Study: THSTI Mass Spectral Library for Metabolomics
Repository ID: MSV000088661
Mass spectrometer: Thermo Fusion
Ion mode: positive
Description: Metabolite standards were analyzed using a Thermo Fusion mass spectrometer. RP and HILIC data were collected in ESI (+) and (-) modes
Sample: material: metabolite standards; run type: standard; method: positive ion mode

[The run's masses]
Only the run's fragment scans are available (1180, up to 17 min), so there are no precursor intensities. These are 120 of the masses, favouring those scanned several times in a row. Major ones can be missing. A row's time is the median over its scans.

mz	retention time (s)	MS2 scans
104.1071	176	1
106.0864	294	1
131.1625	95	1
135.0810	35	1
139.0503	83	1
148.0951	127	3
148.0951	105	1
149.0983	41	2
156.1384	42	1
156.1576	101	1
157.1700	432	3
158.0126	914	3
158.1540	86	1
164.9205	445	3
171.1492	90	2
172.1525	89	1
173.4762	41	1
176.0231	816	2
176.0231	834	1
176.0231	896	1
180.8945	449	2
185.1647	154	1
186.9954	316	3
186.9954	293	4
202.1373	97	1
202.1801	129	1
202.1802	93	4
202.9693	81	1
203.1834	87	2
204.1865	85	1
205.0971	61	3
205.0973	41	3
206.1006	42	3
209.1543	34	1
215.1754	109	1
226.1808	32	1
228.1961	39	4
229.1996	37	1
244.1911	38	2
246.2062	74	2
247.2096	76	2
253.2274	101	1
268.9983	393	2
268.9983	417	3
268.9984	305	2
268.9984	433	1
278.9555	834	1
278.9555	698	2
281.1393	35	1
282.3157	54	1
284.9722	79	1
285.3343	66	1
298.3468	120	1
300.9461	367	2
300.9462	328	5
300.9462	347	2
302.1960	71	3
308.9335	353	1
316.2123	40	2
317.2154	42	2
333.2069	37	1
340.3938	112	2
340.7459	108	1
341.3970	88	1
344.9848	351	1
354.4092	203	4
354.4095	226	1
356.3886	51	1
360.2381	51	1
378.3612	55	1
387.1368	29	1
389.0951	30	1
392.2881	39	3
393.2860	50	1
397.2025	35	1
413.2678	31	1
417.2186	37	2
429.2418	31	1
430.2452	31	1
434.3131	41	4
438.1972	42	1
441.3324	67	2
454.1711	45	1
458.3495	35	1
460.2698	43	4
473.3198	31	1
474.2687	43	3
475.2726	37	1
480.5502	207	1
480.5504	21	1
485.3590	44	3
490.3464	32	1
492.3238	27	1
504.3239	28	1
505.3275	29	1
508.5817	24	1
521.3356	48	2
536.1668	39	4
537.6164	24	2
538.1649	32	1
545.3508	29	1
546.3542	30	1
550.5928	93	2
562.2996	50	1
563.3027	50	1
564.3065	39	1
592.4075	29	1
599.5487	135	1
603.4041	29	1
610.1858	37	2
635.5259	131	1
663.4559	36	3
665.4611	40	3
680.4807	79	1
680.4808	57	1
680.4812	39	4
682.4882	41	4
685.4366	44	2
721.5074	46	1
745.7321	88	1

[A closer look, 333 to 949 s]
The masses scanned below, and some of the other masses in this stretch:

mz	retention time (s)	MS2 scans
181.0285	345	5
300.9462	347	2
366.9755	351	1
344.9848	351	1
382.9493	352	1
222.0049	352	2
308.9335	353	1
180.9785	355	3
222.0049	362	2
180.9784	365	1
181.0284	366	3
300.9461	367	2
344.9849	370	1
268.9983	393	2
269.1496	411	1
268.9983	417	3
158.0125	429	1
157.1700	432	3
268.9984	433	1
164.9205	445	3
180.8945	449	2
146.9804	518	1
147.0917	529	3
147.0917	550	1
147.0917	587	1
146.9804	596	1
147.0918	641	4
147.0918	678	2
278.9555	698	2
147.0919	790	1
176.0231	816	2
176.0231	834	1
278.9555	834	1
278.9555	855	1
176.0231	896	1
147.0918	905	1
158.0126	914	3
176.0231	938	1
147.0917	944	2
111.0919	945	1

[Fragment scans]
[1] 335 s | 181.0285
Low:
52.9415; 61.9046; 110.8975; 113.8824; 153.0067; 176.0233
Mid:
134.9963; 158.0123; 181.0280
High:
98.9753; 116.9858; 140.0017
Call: Likely calcium adduct ion: CaC6H9N2O2+. Estimated probability 0.89.

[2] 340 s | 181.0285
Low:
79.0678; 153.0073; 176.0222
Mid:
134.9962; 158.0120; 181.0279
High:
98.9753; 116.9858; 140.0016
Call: Likely calcium adduct ion: CaC6H9N2O2+. Estimated probability 0.89.

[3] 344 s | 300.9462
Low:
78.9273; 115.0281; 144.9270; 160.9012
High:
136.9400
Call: Likely salt cluster ion: C6H9O6Na2K2+. This scan alone may not settle the call. Estimated probability 0.95.

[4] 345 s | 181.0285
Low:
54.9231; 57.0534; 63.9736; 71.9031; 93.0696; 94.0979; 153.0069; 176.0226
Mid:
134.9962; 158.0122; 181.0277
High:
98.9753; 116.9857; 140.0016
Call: Likely calcium adduct ion: CaC6H9N2O2+. Estimated probability 0.89.

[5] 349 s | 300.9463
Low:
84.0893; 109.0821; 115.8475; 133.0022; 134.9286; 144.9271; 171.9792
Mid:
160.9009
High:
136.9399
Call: Likely salt cluster ion: C6H9O6Na2K2+. This scan alone may not settle the call. Estimated probability 0.95.

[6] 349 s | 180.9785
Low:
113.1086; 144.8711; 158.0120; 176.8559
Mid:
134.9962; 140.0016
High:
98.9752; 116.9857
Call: Reads as inorganic or metal-containing ion. Estimated probability 0.80.

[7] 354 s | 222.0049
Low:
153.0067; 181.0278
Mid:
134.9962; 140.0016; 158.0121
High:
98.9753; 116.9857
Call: Likely calcium adduct ion: CaC6H9NO4Na+. Estimated probability 0.94.

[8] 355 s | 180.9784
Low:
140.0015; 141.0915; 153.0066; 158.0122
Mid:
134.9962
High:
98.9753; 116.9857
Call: Reads as inorganic or metal-containing ion. Estimated probability 0.80.

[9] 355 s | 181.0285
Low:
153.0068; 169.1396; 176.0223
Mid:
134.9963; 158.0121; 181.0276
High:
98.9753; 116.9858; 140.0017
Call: Likely calcium adduct ion: CaC6H9N2O2+. Estimated probability 0.89.

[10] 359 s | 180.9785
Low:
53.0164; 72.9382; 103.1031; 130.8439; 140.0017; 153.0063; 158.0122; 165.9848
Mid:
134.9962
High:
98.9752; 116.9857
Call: Reads as inorganic or metal-containing ion. Estimated probability 0.80.

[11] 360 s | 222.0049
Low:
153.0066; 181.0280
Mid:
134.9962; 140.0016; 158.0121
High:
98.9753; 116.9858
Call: Likely calcium adduct ion: CaC6H9NO4Na+. Estimated probability 0.94.

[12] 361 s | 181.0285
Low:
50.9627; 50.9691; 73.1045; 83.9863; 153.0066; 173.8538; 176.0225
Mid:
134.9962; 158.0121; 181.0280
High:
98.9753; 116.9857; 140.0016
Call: Likely calcium adduct ion: CaC6H9N2O2+. Estimated probability 0.89.

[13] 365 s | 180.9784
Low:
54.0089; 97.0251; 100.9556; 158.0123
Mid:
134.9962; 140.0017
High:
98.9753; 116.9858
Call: Reads as inorganic or metal-containing ion. Estimated probability 0.80.

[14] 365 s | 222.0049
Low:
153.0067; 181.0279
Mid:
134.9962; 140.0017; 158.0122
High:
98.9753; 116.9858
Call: Likely calcium adduct ion: CaC6H9NO4Na+. Estimated probability 0.94.

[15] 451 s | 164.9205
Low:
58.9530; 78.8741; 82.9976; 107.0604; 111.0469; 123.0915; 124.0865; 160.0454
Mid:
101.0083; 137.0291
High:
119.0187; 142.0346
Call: No annotation.

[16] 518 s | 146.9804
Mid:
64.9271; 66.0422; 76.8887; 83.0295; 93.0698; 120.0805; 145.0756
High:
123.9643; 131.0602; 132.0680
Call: Not annotated.

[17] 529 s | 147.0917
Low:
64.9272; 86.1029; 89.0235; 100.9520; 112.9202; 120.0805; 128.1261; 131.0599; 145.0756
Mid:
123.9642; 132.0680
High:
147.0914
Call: Losses from the precursor: HCN to 120.0805. Tentatively Dimethylbenzimidazole, Cc1cc2nc[nH]c2cc1C or a related isomer (C9H10N2, [M+H]+). Estimated probability 0.69. Likely class: Benzimidazoles.
Ranked candidates for C9H10N2 [M+H]+:
  0.44 Dimethylbenzimidazole, Cc1cc2nc[nH]c2cc1C
  0.56 something else

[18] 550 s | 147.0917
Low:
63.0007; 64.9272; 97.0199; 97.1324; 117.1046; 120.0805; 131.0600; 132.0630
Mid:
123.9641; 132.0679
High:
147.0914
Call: Losses from the precursor: HCN to 120.0805. Assigned product ions: 131.0600 C8H7N2+, 120.0805 C8H10N+. Tentatively Dimethylbenzimidazole, Cc1cc2nc[nH]c2cc1C (C9H10N2, [M+H]+).

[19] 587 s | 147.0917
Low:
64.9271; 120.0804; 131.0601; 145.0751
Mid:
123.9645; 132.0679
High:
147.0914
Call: Losses from the precursor: HCN to 120.0804. Assigned ions: 131.0601 C8H7N2+, 120.0804 C8H10N+. Likely Dimethylbenzimidazole, Cc1cc2nc[nH]c2cc1C (C9H10N2, [M+H]+). Estimated probability 0.72. Likely class: Benzimidazoles.
Ranked candidates for C9H10N2 [M+H]+:
  0.72 Dimethylbenzimidazole, Cc1cc2nc[nH]c2cc1C
  0.28 something else

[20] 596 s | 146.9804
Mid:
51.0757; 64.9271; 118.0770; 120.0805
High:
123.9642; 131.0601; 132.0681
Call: Not annotated.

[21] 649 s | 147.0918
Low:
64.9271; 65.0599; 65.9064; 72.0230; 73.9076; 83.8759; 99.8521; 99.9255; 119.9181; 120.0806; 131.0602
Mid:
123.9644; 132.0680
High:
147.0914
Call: Losses from the precursor: HCN to 120.0806. Best ion formula, uncertain: C9H11N2+. This spectrum alone may not be enough to confirm it.

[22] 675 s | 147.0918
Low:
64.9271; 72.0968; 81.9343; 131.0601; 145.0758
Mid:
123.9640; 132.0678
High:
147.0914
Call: Likely Dimethylbenzimidazole, Cc1cc2nc[nH]c2cc1C (C9H10N2, [M+H]+).

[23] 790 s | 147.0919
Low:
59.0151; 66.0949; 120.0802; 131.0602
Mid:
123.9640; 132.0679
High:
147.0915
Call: Losses from the precursor: HCN to 120.0802. Assigned product ions: 131.0602 C8H7N2+, 120.0802 C8H10N+. Tentatively Dimethylbenzimidazole, Cc1cc2nc[nH]c2cc1C or a related isomer (C9H10N2, [M+H]+). Estimated probability 0.69.
Ranked candidates for C9H10N2 [M+H]+:
  0.44 Dimethylbenzimidazole, Cc1cc2nc[nH]c2cc1C
  0.56 something else

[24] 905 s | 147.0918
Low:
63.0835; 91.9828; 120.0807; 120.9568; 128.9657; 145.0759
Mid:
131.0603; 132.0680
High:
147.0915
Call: Losses from the precursor: HCN to 120.0807. Assigned ions: 131.0603 C8H7N2+, 120.0807 C8H10N+. Likely Dimethylbenzimidazole, Cc1cc2nc[nH]c2cc1C (C9H10N2, [M+H]+). Estimated probability 0.72.
Ranked candidates for C9H10N2 [M+H]+:
  0.72 Dimethylbenzimidazole, Cc1cc2nc[nH]c2cc1C
  0.28 something else

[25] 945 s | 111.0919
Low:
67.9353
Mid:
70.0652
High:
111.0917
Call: Composition C6H11N2+; not identified further. This scan alone may not settle the call. Estimated probability 0.98.

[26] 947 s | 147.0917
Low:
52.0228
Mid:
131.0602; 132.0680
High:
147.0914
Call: Tentatively Dimethylbenzimidazole, Cc1cc2nc[nH]c2cc1C (C9H10N2, [M+H]+). Estimated probability 0.63.
Ranked candidates for C9H10N2 [M+H]+:
  0.63 Dimethylbenzimidazole, Cc1cc2nc[nH]c2cc1C
  0.05 4-(dimethylamino)benzonitrile, CN(C)c1ccc(C#N)cc1
  0.32 something else

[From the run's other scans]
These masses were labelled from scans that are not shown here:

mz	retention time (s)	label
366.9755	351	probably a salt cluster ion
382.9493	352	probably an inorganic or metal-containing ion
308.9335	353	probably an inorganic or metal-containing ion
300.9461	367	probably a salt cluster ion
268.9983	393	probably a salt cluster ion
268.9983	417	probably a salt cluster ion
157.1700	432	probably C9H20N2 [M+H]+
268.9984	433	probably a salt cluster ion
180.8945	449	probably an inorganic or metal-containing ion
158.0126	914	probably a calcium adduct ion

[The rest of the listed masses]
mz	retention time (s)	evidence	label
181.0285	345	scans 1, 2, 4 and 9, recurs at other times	probably a calcium adduct ion (perhaps background, or a peak's tail)
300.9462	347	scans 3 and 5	probably a salt cluster ion
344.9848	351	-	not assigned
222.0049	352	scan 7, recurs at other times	probably a calcium adduct ion (perhaps background, or a peak's tail)
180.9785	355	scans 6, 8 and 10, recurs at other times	probably an inorganic or metal-containing ion (perhaps background, or a peak's tail)
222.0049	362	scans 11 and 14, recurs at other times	probably a calcium adduct ion (perhaps background, or a peak's tail)
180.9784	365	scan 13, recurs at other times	probably an inorganic or metal-containing ion (perhaps background, or a peak's tail)
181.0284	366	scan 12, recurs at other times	probably a calcium adduct ion (perhaps background, or a peak's tail)
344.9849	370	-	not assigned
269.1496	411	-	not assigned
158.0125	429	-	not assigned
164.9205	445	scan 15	not assigned
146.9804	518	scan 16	not assigned
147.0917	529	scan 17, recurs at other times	tentatively Dimethylbenzimidazole or an isomer, C9H10N2 [M+H]+ (perhaps background, or a peak's tail)
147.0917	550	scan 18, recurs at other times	tentatively Dimethylbenzimidazole, C9H10N2 [M+H]+ (perhaps background, or a peak's tail)
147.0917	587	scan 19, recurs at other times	likely Dimethylbenzimidazole, C9H10N2 [M+H]+ (perhaps background, or a peak's tail)
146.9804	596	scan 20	not assigned
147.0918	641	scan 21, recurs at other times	tentatively C9H11N2+ (perhaps background, or a peak's tail)
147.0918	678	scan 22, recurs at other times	likely Dimethylbenzimidazole, C9H10N2 [M+H]+ (perhaps background, or a peak's tail)
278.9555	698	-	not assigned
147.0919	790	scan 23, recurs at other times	tentatively Dimethylbenzimidazole or an isomer, C9H10N2 [M+H]+ (perhaps background, or a peak's tail)
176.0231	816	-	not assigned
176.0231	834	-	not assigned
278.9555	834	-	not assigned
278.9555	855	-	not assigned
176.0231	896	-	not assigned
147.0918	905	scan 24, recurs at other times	likely Dimethylbenzimidazole, C9H10N2 [M+H]+ (perhaps background, or a peak's tail)
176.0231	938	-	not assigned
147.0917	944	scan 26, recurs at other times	tentatively Dimethylbenzimidazole, C9H10N2 [M+H]+ (perhaps background, or a peak's tail)
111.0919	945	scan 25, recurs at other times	probably C6H11N2+ (perhaps background, or a peak's tail)